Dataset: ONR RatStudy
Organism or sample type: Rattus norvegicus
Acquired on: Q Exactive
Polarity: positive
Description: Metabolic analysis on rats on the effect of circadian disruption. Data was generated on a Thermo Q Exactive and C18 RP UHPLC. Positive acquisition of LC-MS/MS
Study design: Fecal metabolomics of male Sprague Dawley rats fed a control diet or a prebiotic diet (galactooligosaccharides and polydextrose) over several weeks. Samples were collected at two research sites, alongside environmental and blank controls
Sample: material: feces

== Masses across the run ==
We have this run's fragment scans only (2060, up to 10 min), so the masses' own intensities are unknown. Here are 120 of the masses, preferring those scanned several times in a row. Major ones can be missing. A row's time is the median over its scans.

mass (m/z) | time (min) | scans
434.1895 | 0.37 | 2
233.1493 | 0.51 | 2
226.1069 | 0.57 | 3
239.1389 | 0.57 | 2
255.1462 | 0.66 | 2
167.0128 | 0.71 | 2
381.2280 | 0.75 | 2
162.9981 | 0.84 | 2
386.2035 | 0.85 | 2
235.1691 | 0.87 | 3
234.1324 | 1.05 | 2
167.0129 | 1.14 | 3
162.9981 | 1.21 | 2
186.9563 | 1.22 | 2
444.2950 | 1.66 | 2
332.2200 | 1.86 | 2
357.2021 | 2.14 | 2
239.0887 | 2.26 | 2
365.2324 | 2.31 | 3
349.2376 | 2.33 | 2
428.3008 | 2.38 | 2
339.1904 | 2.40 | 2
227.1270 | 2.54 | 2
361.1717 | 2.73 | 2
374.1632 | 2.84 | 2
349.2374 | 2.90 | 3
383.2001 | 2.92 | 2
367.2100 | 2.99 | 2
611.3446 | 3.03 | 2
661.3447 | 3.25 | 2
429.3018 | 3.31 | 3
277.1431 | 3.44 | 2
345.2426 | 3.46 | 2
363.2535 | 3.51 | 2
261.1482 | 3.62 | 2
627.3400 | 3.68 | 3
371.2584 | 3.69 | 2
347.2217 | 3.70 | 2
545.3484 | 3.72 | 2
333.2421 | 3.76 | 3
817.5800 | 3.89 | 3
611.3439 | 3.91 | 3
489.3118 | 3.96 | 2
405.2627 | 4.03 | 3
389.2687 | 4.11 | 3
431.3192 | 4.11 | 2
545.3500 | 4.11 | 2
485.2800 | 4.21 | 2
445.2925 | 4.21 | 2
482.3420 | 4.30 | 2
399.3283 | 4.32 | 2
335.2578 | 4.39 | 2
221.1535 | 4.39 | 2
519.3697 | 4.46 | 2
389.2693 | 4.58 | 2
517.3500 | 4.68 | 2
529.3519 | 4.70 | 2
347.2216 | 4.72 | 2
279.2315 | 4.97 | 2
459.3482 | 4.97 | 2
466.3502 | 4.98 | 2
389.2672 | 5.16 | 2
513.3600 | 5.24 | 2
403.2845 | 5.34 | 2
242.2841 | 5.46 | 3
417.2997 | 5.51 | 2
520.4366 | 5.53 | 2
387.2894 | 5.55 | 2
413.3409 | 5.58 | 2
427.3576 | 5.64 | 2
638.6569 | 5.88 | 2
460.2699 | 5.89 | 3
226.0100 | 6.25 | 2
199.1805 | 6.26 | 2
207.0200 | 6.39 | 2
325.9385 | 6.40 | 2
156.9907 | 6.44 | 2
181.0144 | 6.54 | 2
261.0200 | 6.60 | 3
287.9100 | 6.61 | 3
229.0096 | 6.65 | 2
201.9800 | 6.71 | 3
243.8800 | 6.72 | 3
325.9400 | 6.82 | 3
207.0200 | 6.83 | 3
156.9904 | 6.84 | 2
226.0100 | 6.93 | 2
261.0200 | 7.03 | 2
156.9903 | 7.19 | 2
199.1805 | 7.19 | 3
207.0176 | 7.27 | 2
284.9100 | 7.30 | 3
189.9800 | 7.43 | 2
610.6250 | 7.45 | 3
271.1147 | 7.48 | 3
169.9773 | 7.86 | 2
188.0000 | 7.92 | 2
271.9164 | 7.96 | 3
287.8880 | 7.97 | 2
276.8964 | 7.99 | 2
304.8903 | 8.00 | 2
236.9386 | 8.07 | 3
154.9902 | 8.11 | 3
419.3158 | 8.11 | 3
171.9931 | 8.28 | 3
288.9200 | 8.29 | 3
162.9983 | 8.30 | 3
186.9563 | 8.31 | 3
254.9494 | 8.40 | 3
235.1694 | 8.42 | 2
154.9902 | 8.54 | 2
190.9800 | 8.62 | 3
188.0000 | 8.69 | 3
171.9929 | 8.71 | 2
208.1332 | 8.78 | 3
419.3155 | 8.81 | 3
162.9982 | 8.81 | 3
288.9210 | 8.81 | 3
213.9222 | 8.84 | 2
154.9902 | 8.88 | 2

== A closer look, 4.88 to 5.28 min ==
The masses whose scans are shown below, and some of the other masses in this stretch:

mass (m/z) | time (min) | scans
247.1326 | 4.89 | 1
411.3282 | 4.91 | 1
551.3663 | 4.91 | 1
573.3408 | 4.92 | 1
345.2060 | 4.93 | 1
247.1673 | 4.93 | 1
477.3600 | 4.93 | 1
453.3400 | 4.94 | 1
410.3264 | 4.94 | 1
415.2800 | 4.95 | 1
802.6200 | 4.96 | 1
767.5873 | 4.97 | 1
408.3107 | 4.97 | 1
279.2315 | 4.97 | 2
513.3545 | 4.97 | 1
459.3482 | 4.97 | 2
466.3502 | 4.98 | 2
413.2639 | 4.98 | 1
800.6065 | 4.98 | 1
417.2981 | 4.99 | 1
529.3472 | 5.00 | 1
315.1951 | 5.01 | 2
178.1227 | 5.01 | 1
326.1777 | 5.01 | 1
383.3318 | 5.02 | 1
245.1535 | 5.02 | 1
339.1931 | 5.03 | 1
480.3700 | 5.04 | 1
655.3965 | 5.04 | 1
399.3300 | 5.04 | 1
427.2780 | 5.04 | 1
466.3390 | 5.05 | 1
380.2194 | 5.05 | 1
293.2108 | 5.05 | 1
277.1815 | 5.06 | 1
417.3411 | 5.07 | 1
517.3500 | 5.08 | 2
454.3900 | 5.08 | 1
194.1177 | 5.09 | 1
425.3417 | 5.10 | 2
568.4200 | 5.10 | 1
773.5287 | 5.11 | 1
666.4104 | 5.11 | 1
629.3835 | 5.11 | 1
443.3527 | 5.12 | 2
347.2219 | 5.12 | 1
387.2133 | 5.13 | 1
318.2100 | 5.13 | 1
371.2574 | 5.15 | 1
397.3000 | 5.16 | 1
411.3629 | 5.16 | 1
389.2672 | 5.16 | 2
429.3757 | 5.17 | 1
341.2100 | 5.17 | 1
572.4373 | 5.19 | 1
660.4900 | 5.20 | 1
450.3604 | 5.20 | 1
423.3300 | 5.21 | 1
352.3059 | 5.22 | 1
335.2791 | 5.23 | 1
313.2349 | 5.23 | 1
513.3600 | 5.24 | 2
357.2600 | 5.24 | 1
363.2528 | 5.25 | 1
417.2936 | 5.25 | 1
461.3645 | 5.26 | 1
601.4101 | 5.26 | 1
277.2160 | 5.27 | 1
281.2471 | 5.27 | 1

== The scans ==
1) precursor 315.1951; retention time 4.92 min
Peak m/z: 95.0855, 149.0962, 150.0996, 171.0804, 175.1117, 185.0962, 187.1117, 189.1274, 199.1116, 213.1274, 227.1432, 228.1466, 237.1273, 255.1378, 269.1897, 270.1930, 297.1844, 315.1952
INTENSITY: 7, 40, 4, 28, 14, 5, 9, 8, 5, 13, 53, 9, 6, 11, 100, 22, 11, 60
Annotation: Level 3: related to the [M+H-H2O]+ ion of 9-hydroxy-1,4a-dimethyl-7-propan-2-yl-2,3,4,9,10,10a-hexahydrophenanthrene-1-carboxylic acid, CC(C)c1ccc2c(c1)C(O)CC1C(C)(C(=O)O)CCCC21C, with +O (+15.9949 Da). Ion formula C20H27O3+. Reads as an extra oxygen (hydroxylated or oxidized form). The link is tentative.
Peaks: 315.1952 = C20H27O3+ precursor; 297.1844 = C20H25O2+ (loss of H2O); 269.1897 = C19H25O+ (loss of CH2O2); 255.1378 = C17H19O2+ (loss of C3H8O); 237.1273 = C17H17O+; 227.1432 = C16H19O+ (loss of C4H8O2); 213.1274 = C15H17O+ (loss of C5H10O2); 199.1116 = C14H15O+ (loss of C6H12O2); 189.1274 = C13H17O+ (loss of C7H10O2); 187.1117 = C13H15O+ (loss of C7H12O2); 185.0962 = C13H13O+ (loss of C7H14O2); 175.1117 = C12H15O+ (loss of C8H12O2); 171.0804 = C12H11O+ (loss of C8H16O2); 149.0962 = C10H13O+ (loss of C10H14O2); 95.0855 = C7H11+

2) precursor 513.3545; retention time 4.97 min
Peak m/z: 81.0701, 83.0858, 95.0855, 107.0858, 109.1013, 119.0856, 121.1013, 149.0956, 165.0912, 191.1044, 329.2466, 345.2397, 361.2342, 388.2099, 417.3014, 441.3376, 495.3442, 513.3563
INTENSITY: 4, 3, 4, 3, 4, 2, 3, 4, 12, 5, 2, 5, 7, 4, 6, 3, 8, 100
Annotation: Best ion formula, uncertain: C30H50NaO5+. Confidence 0.66.
Peaks: 513.3563 = C30H50NaO5+ precursor; 495.3442 = C30H48NaO4+ (loss of H2O); 441.3376 = C29H45O3+; 417.3014 = C26H41O4+ (loss of C4H9NaO); 361.2342 = C20H34NaO4+ (loss of C10H16O); 345.2397 = C20H34NaO3+ (loss of C10H16O2); 191.1044 = C10H16NaO2+; 165.0912 = C10H13O2+; 149.0956 = C10H13O+; 119.0856 = C9H11+; 109.1013 = C8H13+; 107.0858 = C8H11+; 95.0855 = C7H11+; 83.0858 = C6H11+; 81.0701 = C6H9+

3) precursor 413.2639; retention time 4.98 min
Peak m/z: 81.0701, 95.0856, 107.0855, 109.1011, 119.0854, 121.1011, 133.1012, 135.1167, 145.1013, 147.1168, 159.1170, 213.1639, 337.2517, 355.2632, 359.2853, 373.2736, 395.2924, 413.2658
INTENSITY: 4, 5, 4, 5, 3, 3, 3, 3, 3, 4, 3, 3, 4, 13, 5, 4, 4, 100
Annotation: Likely formula C24H38O4 ([M+Na]+, ion C24H38NaO4+). Confidence 0.97. Likely class: Steroids and steroid derivatives.
Possible structures for C24H38O4 [M+Na]+ (probability): 0.21 Apocholic acid, CC(CCC(=O)O)C1CCC2=C3CCC4CC(O)CCC4(C)C3CC(O)C21C; 0.19 3a,7k-chenodeoxy-cholic-acid, CC(CCC(=O)O)C1CCC2C3C(=O)CC4CC(O)CCC4(C)C3CCC12C; 0.06 6beta-Hydroxy-3-oxo-5beta-cholan-24-oic Acid, CC(CCC(=O)O)C1CCC2C3CC(O)C4CC(=O)CCC4(C)C3CCC12C; 0.06 3beta-Hydroxy-11-oxo-5beta-cholan-24-oic Acid, CC(CCC(=O)O)C1CCC2C3CCC4CC(O)CCC4(C)C3C(=O)CC12C; 0.48 not listed
Peaks: 413.2658 = C24H38NaO4+ precursor; 213.1639 = C16H21+; 159.1170 = C12H15+; 147.1168 = C11H15+; 145.1013 = C11H13+; 135.1167 = C10H15+; 133.1012 = C10H13+; 119.0854 = C9H11+; 109.1011 = C8H13+; 107.0855 = C8H11+; 95.0856 = C7H11+; 81.0701 = C6H9+

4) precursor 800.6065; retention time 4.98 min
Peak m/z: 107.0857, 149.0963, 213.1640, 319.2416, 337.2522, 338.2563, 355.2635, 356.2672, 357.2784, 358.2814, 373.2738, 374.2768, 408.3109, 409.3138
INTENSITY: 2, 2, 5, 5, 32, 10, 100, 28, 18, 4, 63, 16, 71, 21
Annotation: Best ion formula, uncertain: C48H82NO8+. This ion alone may not settle the call. Confidence 0.61.
Peaks: 408.3109 = C24H42NO4+; 373.2738 = C24H37O3+; 357.2784 = C24H37O2+; 355.2635 = C24H35O2+; 337.2522 = C24H33O+; 319.2416 = C24H31+; 213.1640 = C16H21+

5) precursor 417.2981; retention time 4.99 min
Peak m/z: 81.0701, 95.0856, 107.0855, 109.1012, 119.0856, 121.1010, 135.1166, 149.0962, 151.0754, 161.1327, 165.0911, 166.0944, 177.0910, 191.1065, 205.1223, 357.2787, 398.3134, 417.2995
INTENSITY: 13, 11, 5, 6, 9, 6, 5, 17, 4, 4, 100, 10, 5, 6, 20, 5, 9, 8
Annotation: Likely formula C26H40O4 ([M+H]+, ion C26H41O4+). Confidence 0.73.
Peaks: 417.2995 = C26H41O4+ precursor; 357.2787 = C24H37O2+ (loss of C2H4O2); 205.1223 = C13H17O2+; 191.1065 = C12H15O2+; 177.0910 = C11H13O2+; 165.0911 = C10H13O2+; 161.1327 = C12H17+; 151.0754 = C9H11O2+; 149.0962 = C10H13O+; 135.1166 = C10H15+; 119.0856 = C9H11+; 109.1012 = C8H13+; 107.0855 = C8H11+; 95.0856 = C7H11+; 81.0701 = C6H9+

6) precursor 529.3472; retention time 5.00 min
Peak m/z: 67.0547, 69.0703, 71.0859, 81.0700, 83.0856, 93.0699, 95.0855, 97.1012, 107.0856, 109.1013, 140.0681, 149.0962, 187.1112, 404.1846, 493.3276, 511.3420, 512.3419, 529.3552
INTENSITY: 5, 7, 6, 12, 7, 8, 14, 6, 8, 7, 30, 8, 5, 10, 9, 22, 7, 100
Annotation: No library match. Formula: undetermined. Precursor loses 2 H2O to 493.3276. By mass alone: 109.1013 C8H13+, 107.0856 C8H11+, 97.1012 C7H13+, 95.0855 C7H11+, 93.0699 C7H9+, 83.0856 C6H11+, 81.0700 C6H9+, 71.0859 C5H11+, 69.0703 C5H9+, 67.0547 C5H7+.

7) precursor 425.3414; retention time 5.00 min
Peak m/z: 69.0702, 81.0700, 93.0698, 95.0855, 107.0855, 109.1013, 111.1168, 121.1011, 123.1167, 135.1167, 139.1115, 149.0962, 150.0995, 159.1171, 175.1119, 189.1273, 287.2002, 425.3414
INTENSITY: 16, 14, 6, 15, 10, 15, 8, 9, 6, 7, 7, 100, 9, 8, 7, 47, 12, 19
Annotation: Tentatively alpha-Tocotrienol, CC(C)=CCCC(C)=CCCC(C)=CCCC1(C)CCc2c(C)c(O)c(C)c(C)c2O1 (C29H44O2, [M+H]+). Confidence 0.60. Likely class: Prenol lipids.
Possible structures for C29H44O2 [M+H]+ (probability): 0.60 alpha-Tocotrienol, CC(C)=CCCC(C)=CCCC(C)=CCCC1(C)CCc2c(C)c(O)c(C)c(C)c2O1; 0.40 not listed
Peaks: 425.3414 = C29H45O2+ precursor; 287.2002 = C19H27O2+ (loss of C10H18); 189.1273 = C13H17O+; 175.1119 = C12H15O+; 159.1171 = C12H15+; 149.0962 = C10H13O+; 139.1115 = C9H15O+; 135.1167 = C10H15+; 123.1167 = C9H15+; 111.1168 = C8H15+; 109.1013 = C8H13+; 107.0855 = C8H11+; 95.0855 = C7H11+; 93.0698 = C7H9+; 81.0700 = C6H9+; 69.0702 = C5H9+

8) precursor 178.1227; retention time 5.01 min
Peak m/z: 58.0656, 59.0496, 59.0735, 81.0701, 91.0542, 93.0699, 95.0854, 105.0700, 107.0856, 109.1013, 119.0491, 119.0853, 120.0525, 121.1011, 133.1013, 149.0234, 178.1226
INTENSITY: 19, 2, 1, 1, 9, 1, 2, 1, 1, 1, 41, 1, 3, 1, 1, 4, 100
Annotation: Ion formula C11H16NO+; adduct and structure open. Confidence 1.00.
Possible structures for C11H16NO [M]+ (probability): 0.31 (3-formylphenyl)methyl-trimethylazanium, C[N+](C)(C)Cc1cccc(C=O)c1; 0.27 (2-formylphenyl)methyl-trimethylazanium, C[N+](C)(C)Cc1ccccc1C=O; 0.16 trimethyl(phenacyl)azanium, C[N+](C)(C)CC(=O)c1ccccc1; 0.04 (4-formylphenyl)methyl-trimethylazanium, C[N+](C)(C)Cc1ccc(C=O)cc1; 0.22 not listed
Peaks: 178.1226 = C11H16NO+ precursor; 119.0491 = C8H7O+ (loss of C3H9N); 95.0854 = C7H11+ (loss of C4H5NO); 91.0542 = C7H7+ (loss of C4H9NO); 59.0496 = C3H7O+ (loss of C8H9N); 58.0656 = C3H8N+ (loss of C8H8O)

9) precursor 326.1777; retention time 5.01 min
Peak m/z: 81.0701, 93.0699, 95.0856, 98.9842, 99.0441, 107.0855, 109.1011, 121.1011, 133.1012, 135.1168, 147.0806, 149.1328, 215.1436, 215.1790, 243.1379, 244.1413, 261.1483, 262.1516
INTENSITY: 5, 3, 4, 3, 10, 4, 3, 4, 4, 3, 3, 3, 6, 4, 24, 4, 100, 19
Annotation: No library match. Formula candidates: C17H28NO3S+ 0.47. By mass alone: 81.0701 C6H9+.

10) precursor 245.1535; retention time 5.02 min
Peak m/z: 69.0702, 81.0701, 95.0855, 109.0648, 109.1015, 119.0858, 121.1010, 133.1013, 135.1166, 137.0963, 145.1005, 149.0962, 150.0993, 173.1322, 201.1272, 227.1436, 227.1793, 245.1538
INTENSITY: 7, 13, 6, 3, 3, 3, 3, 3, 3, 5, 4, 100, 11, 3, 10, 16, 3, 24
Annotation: Ion formula C16H21O2+; adduct and structure open. Confidence 1.00. Likely class: Benzopyrans.
Peaks: 245.1538 = C16H21O2+ precursor; 227.1436 = C16H19O+ (loss of H2O); 201.1272 = C14H17O+ (loss of C2H4O); 149.0962 = C10H13O+ (loss of C6H8O); 145.1005 = C11H13+ (loss of C5H8O2); 137.0963 = C9H13O+ (loss of C7H8O); 95.0855 = C7H11+ (loss of C9H10O2); 81.0701 = C6H9+ (loss of C10H12O2); 69.0702 = C5H9+ (loss of C11H12O2)

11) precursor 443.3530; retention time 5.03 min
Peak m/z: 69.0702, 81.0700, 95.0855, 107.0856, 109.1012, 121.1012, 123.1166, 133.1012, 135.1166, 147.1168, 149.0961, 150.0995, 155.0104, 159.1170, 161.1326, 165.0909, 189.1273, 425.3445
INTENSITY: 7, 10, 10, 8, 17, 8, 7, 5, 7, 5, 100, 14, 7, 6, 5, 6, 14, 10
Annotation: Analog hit: 11-oxo-alpha-amyrin | CC1CCC2(C)CCC3(C)C(=CC(=O)C4C5(C)CCC(O)C(C)(C)C5CCC43C)C2C1C | [M+H]+ | delta +1.9793 | +O -CH2. Ion C29H47O3+, neutral C29H46O3. The scaffold is a hypothesis.
Peaks: 189.1273 = C13H17O+; 165.0909 = C10H13O2+; 161.1326 = C12H17+; 159.1170 = C12H15+; 149.0961 = C10H13O+; 147.1168 = C11H15+; 135.1166 = C10H15+; 133.1012 = C10H13+; 123.1166 = C9H15+; 109.1012 = C8H13+; 107.0856 = C8H11+; 95.0855 = C7H11+; 81.0700 = C6H9+; 69.0702 = C5H9+

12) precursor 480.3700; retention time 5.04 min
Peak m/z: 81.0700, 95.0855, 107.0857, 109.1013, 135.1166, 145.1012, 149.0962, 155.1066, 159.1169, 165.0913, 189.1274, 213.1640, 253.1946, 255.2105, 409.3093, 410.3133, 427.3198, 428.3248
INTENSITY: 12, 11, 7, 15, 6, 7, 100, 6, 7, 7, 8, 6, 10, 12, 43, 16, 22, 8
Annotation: Best ion formula, uncertain: C28H50NO5+. A better scan would help confirm this. Confidence 0.72.
Peaks: 427.3198 = C28H43O3+ (loss of 2 H2O + NH3); 409.3093 = C28H41O2+; 255.2105 = C19H27+; 253.1946 = C19H25+; 213.1640 = C16H21+; 189.1274 = C13H17O+; 165.0913 = C10H13O2+; 159.1169 = C12H15+; 155.1066 = C9H15O2+; 149.0962 = C10H13O+; 145.1012 = C11H13+; 135.1166 = C10H15+; 109.1013 = C8H13+; 107.0857 = C8H11+; 95.0855 = C7H11+; 81.0700 = C6H9+

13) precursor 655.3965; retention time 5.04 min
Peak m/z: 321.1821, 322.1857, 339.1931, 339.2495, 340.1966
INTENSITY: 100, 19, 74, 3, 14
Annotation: Best ion formula, uncertain: C40H56NaO6+. Confidence 0.75.
Peaks: 339.1931 = C20H28NaO3+; 321.1821 = C20H26NaO2+

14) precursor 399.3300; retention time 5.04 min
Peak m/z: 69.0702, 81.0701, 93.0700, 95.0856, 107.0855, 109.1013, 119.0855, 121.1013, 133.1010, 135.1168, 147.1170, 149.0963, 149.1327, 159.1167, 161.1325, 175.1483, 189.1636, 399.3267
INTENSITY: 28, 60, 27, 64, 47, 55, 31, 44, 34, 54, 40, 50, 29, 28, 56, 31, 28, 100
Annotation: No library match. Formula candidates: C24H47O2S+ 0.23. By mass alone: 161.1325 C12H17+, 159.1167 C12H15+, 149.1327 C11H17+, 147.1170 C11H15+, 135.1168 C10H15+, 133.1010 C10H13+, 119.0855 C9H11+, 109.1013 C8H13+, 107.0855 C8H11+, 95.0856 C7H11+, 93.0700 C7H9+, 81.0701 C6H9+, 69.0702 C5H9+.

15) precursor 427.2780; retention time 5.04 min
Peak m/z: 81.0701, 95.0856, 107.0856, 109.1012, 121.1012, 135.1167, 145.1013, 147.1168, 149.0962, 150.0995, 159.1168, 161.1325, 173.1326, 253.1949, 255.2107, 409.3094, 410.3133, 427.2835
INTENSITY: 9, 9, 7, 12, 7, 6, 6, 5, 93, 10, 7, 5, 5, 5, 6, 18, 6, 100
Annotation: Likely formula C25H40O4 ([M+Na]+, ion C25H40NaO4+). Confidence 0.71.
Peaks: 427.2835 = C25H40NaO4+ precursor; 255.2107 = C19H27+ (loss of C6H13NaO4); 253.1949 = C19H25+; 173.1326 = C13H17+; 161.1325 = C12H17+; 159.1168 = C12H15+; 149.0962 = C10H13O+; 147.1168 = C11H15+; 145.1013 = C11H13+; 135.1167 = C10H15+; 109.1012 = C8H13+; 107.0856 = C8H11+; 95.0856 = C7H11+; 81.0701 = C6H9+

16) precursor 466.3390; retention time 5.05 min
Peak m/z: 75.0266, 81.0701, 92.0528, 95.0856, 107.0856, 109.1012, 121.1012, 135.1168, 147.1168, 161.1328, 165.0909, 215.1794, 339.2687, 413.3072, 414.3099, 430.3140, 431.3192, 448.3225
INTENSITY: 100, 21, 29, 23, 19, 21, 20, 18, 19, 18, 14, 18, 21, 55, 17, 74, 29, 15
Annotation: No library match. Formula: undetermined. By mass alone: 161.1328 C12H17+, 147.1168 C11H15+, 135.1168 C10H15+, 109.1012 C8H13+, 107.0856 C8H11+, 95.0856 C7H11+, 81.0701 C6H9+.

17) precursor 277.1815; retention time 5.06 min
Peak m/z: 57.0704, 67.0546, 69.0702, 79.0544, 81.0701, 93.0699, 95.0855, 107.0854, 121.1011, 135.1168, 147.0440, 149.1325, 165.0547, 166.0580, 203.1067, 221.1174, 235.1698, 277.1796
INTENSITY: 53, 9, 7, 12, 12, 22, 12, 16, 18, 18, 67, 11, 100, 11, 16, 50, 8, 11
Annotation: Tentatively 3,5-Di-tert-butyl-4-hydroxycinnamic acid, (E)-, CC(C)(C)c1cc(C=CC(=O)O)cc(C(C)(C)C)c1O (C17H24O3, [M+H]+). Confidence 0.62.
Possible structures for C17H24O3 [M+H]+ (probability): 0.62 3,5-Di-tert-butyl-4-hydroxycinnamic acid, (E)-, CC(C)(C)c1cc(C=CC(=O)O)cc(C(C)(C)C)c1O; 0.04 3-(3,5-ditert-butyl-2-hydroxyphenyl)prop-2-enoic acid, CC(C)(C)c1cc(C=CC(=O)O)c(O)c(C(C)(C)C)c1; 0.03 6,8-ditert-butyl-2-hydroxy-2,3-dihydrochromen-4-one, CC(C)(C)c1cc2c(c(C(C)(C)C)c1)OC(O)CC2=O; 0.31 not listed
Peaks: 277.1796 = C17H25O3+ precursor; 235.1698 = C15H23O2+ (loss of C2H2O); 221.1174 = C13H17O3+ (loss of C4H8); 203.1067 = C13H15O2+ (loss of C4H10O); 165.0547 = C9H9O3+ (loss of C8H16); 149.1325 = C11H17+ (loss of C6H8O3); 147.0440 = C9H7O2+ (loss of C8H18O); 135.1168 = C10H15+ (loss of C7H10O3); 107.0854 = C8H11+ (loss of C9H14O3); 95.0855 = C7H11+ (loss of C10H14O3); 93.0699 = C7H9+ (loss of C10H16O3); 81.0701 = C6H9+ (loss of C11H16O3); 79.0544 = C6H7+ (loss of C11H18O3); 69.0702 = C5H9+; 67.0546 = C5H7+; 57.0704 = C4H9+

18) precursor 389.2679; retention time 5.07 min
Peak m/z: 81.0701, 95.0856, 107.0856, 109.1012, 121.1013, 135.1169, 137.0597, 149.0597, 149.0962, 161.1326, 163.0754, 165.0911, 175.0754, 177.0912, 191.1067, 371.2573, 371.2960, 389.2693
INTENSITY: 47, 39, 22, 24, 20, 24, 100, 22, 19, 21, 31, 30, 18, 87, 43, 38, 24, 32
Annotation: Best ion formula, uncertain: C24H37O4+. Confidence 0.72.
Peaks: 389.2693 = C24H37O4+ precursor; 371.2573 = C24H35O3+ (loss of H2O); 191.1067 = C12H15O2+ (loss of C12H22O2); 177.0912 = C11H13O2+; 175.0754 = C11H11O2+; 165.0911 = C10H13O2+; 163.0754 = C10H11O2+; 161.1326 = C12H17+; 149.0962 = C10H13O+; 149.0597 = C9H9O2+; 137.0597 = C8H9O2+; 135.1169 = C10H15+; 109.1012 = C8H13+; 107.0856 = C8H11+; 95.0856 = C7H11+; 81.0701 = C6H9+

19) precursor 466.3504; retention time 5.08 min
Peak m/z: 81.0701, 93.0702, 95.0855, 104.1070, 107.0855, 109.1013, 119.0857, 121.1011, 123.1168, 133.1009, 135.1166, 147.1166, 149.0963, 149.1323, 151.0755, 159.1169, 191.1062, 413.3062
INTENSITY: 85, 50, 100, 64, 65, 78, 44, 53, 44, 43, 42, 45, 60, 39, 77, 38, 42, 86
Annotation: Ion formula C27H48NO5+; adduct and structure open. Confidence 0.92.
Peaks: 413.3062 = C27H41O3+ (loss of 2 H2O + NH3); 191.1062 = C12H15O2+; 159.1169 = C12H15+; 151.0755 = C9H11O2+; 149.1323 = C11H17+; 149.0963 = C10H13O+; 147.1166 = C11H15+; 135.1166 = C10H15+; 133.1009 = C10H13+; 123.1168 = C9H15+; 119.0857 = C9H11+; 109.1013 = C8H13+; 107.0855 = C8H11+; 95.0855 = C7H11+; 93.0702 = C7H9+; 81.0701 = C6H9+

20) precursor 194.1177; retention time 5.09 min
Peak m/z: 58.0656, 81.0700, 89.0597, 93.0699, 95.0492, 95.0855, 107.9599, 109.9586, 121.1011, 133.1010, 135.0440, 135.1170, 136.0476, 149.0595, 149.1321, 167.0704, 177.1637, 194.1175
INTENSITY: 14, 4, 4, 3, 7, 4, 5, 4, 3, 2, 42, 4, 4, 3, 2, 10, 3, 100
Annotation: Ion formula C11H16NO2+; adduct and structure open. Confidence 0.97.
Peaks: 194.1175 = C11H16NO2+ precursor; 149.0595 = C9H9O2+ (loss of C2H7N); 135.1170 = C10H15+ (loss of CHNO2); 135.0440 = C8H7O2+ (loss of C3H9N); 133.1010 = C10H13+ (loss of CH3NO2); 95.0855 = C7H11+ (loss of C4H5NO2); 95.0492 = C6H7O+ (loss of C5H9NO); 93.0699 = C7H9+ (loss of C4H7NO2); 81.0700 = C6H9+ (loss of C5H7NO2); 58.0656 = C3H8N+ (loss of C8H8O2)

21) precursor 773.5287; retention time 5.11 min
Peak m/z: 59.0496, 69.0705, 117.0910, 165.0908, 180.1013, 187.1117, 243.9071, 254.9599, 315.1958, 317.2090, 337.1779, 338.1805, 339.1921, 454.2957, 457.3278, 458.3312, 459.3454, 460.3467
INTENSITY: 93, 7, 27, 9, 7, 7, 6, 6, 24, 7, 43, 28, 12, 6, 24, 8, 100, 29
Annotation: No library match. Formula: undetermined. By mass alone: 69.0705 C5H9+, 59.0496 C3H7O+.

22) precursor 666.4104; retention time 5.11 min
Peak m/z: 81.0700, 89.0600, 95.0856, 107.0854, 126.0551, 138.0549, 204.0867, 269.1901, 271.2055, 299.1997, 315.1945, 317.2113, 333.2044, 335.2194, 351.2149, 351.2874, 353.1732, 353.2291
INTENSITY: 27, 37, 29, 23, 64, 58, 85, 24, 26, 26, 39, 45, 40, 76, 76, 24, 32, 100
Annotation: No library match. Formula: undetermined. By mass alone: 107.0854 C8H11+, 95.0856 C7H11+, 89.0600 C4H9O2+, 81.0700 C6H9+.

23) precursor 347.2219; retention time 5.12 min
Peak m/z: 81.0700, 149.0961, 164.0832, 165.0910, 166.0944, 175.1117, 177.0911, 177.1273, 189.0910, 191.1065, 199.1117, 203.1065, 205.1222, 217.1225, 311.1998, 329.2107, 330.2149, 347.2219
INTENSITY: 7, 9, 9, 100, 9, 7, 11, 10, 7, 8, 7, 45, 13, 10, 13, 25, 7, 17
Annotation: Likely formula C21H30O4 ([M+H]+, ion C21H31O4+). Confidence 0.96.
Possible structures for C21H30O4 [M+H]+ (probability): 0.13 Cc1c(C)c2c(c(C)c1O)C=CC(C)(CCCC(C)CCC(=O)O)O2 (in silico); 0.87 not listed
Peaks: 347.2219 = C21H31O4+ precursor; 329.2107 = C21H29O3+ (loss of H2O); 311.1998 = C21H27O2+ (loss of 2 H2O); 217.1225 = C14H17O2+ (loss of C7H14O2); 205.1222 = C13H17O2+ (loss of C8H14O2); 203.1065 = C13H15O2+ (loss of C8H16O2); 199.1117 = C14H15O+ (loss of C7H16O3); 191.1065 = C12H15O2+ (loss of C9H16O2); 189.0910 = C12H13O2+ (loss of C9H18O2); 177.1273 = C12H17O+ (loss of C9H14O3); 177.0911 = C11H13O2+ (loss of C10H18O2); 175.1117 = C12H15O+ (loss of C9H16O3); 165.0910 = C10H13O2+ (loss of C11H18O2); 149.0961 = C10H13O+ (loss of C11H18O3); 81.0700 = C6H9+

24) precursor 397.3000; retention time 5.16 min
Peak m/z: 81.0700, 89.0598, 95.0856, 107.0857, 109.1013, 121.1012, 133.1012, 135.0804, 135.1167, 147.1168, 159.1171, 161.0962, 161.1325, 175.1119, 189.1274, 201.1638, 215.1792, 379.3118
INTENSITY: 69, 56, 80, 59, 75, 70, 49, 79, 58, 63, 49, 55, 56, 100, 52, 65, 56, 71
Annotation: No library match. Formula: undetermined. By mass alone: 161.1325 C12H17+, 159.1171 C12H15+, 147.1168 C11H15+, 135.1167 C10H15+, 133.1012 C10H13+, 109.1013 C8H13+, 107.0857 C8H11+, 95.0856 C7H11+, 89.0598 C4H9O2+, 81.0700 C6H9+.

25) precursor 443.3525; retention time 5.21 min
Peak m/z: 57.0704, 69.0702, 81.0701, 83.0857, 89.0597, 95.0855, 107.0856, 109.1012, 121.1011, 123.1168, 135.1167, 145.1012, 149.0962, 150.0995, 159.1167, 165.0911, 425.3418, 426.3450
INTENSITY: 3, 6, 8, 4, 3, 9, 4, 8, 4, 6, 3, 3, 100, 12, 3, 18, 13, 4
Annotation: Ion formula C29H47O3+; adduct and structure open. Confidence 0.99. Likely class: Prenol lipids.
Peaks: 425.3418 = C29H45O2+ (loss of H2O); 165.0911 = C10H13O2+; 149.0962 = C10H13O+; 123.1168 = C9H15+; 109.1012 = C8H13+; 95.0855 = C7H11+; 83.0857 = C6H11+; 81.0701 = C6H9+; 69.0702 = C5H9+

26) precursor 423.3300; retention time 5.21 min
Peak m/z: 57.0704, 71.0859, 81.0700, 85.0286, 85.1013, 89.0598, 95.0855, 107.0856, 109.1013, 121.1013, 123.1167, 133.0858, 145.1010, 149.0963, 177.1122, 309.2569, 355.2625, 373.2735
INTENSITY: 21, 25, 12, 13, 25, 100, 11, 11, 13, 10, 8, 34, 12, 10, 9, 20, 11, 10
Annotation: Best ion formula, uncertain: C22H47O7+. Confidence 0.56.
Possible structures for C22H46O7 [M+H]+ (probability): 0.39 CCCCCCCCCCOCCOCCOCCOCCOCCOCCO; 0.61 not listed
Peaks: 177.1122 = C8H17O4+; 149.0963 = C10H13O+; 145.1010 = C11H13+; 133.0858 = C6H13O3+; 123.1167 = C9H15+; 109.1013 = C8H13+; 107.0856 = C8H11+; 95.0855 = C7H11+; 89.0598 = C4H9O2+; 85.1013 = C6H13+; 85.0286 = C4H5O2+; 81.0700 = C6H9+; 71.0859 = C5H11+; 57.0704 = C4H9+

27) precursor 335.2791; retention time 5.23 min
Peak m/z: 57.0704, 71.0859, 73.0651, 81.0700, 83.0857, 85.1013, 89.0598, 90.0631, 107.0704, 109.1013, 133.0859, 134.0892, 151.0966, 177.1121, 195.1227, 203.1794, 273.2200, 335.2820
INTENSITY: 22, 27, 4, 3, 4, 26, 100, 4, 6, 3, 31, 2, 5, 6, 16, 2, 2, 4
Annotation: [M+H]+ of C18H38O5; a weak lead is 2-[2-[2-(2-decoxyethoxy)ethoxy]ethoxy]ethanol, CCCCCCCCCCOCCOCCOCCOCCO or something close to it. Confidence 0.68. Likely class: Organooxygen compounds.
Peaks: 335.2820 = C18H39O5+ precursor; 195.1227 = C8H19O5+ (loss of C10H20); 151.0966 = C6H15O4+ (loss of C12H24O); 107.0704 = C4H11O3+; 85.1013 = C6H13+; 71.0859 = C5H11+; 57.0704 = C4H9+

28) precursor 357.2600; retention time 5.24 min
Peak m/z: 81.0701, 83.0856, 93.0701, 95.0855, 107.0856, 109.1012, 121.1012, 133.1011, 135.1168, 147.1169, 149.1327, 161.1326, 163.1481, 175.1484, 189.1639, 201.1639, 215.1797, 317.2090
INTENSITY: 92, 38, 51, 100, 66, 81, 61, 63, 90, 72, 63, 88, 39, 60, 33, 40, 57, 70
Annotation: Elutes with scan 27, and together they fit one molecule, C18H38O5, as [M+H]+ there and [M+Na]+ here. Going by this scan only: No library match. Formula: undetermined. By mass alone: 163.1481 C12H19+, 161.1326 C12H17+, 149.1327 C11H17+, 147.1169 C11H15+, 135.1168 C10H15+, 133.1011 C10H13+, 109.1012 C8H13+, 107.0856 C8H11+, 95.0855 C7H11+, 93.0701 C7H9+, 83.0856 C6H11+, 81.0701 C6H9+.

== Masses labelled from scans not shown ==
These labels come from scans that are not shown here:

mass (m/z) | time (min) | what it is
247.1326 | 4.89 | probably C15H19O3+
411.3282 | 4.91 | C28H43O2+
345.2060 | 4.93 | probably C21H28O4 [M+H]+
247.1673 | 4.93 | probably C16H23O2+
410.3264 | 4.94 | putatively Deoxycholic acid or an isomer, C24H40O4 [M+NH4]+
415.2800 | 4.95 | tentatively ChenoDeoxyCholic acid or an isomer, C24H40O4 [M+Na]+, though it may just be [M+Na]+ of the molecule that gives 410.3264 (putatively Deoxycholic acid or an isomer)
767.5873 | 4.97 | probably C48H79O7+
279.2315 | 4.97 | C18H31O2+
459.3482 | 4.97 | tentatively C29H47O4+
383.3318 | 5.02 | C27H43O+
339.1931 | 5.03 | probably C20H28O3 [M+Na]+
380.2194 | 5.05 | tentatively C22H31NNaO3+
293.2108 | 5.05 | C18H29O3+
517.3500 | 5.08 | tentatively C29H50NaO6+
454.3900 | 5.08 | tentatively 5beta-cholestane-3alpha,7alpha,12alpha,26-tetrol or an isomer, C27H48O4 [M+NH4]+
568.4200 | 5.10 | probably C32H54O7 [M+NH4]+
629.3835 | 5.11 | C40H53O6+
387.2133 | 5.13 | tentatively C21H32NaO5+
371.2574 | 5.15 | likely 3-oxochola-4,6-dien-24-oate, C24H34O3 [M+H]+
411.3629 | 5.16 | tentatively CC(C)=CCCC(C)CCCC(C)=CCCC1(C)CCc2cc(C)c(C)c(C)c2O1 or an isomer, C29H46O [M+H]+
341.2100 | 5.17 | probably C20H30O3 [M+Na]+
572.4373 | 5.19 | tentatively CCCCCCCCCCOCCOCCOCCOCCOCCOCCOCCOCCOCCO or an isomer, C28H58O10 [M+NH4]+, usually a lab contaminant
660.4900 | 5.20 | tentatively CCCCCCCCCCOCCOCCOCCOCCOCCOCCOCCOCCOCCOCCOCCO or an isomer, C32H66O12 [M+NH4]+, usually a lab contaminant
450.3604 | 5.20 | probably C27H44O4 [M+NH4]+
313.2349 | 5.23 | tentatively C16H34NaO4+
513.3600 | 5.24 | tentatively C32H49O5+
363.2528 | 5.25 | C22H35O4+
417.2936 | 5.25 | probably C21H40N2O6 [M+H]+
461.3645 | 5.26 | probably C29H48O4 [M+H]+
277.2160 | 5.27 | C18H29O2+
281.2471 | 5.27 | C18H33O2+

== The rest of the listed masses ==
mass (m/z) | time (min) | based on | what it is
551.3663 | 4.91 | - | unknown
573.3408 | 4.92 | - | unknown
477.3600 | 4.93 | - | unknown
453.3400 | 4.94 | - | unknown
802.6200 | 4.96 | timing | probably [2M+NH4]+ of the molecule that gives 410.3264 (putatively Deoxycholic acid or an isomer)
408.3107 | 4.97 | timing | probably [M+NH4]+ of the molecule that gives 413.2639 (C24H38O4)
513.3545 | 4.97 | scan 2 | tentatively C30H50NaO5+
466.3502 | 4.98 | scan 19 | C27H48NO5+
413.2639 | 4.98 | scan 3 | probably C24H38O4 [M+Na]+
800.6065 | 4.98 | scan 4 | tentatively C48H82NO8+
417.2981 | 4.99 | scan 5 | probably C26H40O4 [M+H]+
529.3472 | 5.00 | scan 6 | unknown
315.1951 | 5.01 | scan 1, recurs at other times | C20H27O3+ (perhaps background, or a peak's tail)
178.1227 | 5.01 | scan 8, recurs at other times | C11H16NO+ (perhaps background, or a peak's tail)
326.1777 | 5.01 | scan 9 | unknown
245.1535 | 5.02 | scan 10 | C16H21O2+
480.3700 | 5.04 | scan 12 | tentatively C28H50NO5+
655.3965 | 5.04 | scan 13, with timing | probably [2M+Na]+ of the molecule that gives 339.1931 (C20H28O3)
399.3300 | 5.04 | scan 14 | unknown
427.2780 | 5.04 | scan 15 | probably C25H40O4 [M+Na]+
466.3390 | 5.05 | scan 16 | unknown
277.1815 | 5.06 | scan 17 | tentatively 3,5-Di-tert-butyl-4-hydroxycinnamic acid, (E)-, C17H24O3 [M+H]+, usually a lab contaminant
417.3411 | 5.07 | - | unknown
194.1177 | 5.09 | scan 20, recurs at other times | C11H16NO2+ (perhaps background, or a peak's tail)
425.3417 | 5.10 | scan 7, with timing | tentatively alpha-Tocotrienol, C29H44O2 [M+H]+, though it may just be [M+H-H2O]+ of the molecule that gives 443.3527 (C29H46O3)
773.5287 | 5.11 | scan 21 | unknown
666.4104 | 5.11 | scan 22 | unknown
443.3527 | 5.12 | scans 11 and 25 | probably C29H46O3 [M+H]+
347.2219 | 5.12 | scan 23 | probably C21H30O4 [M+H]+
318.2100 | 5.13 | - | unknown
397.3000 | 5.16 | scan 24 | unknown
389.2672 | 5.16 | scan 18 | tentatively C24H37O4+
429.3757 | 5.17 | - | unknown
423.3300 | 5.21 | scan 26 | tentatively C22H47O7+
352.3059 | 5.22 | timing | probably [M+NH4]+ of the molecule that gives 335.2791 (C18H38O5), usually a lab contaminant
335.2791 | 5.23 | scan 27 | tentatively 2-[2-[2-(2-decoxyethoxy)ethoxy]ethoxy]ethanol or an isomer, C18H38O5 [M+H]+, usually a lab contaminant
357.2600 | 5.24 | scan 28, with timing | probably [M+Na]+ of the molecule that gives 335.2791 (C18H38O5), usually a lab contaminant
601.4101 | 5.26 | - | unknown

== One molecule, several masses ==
- At 4.94 min, 2 masses probably come from one molecule, putatively Deoxycholic acid or an isomer (C24H40O4): 410.3264 [M+NH4]+ and 802.6200 [2M+NH4]+.
- At 4.98 min, 2 masses probably come from one molecule, C24H38O4: 413.2639 [M+Na]+ and 408.3107 [M+NH4]+.
- At 5.03 min, 2 masses probably come from one molecule, C20H28O3: 339.1931 [M+Na]+ and 655.3965 [2M+Na]+.
- At 5.23 min, 3 masses probably come from one molecule, tentatively 2-[2-[2-(2-decoxyethoxy)ethoxy]ethoxy]ethanol or an isomer (C18H38O5), usually a lab contaminant: 335.2791 [M+H]+, 357.2600 [M+Na]+ and 352.3059 [M+NH4]+.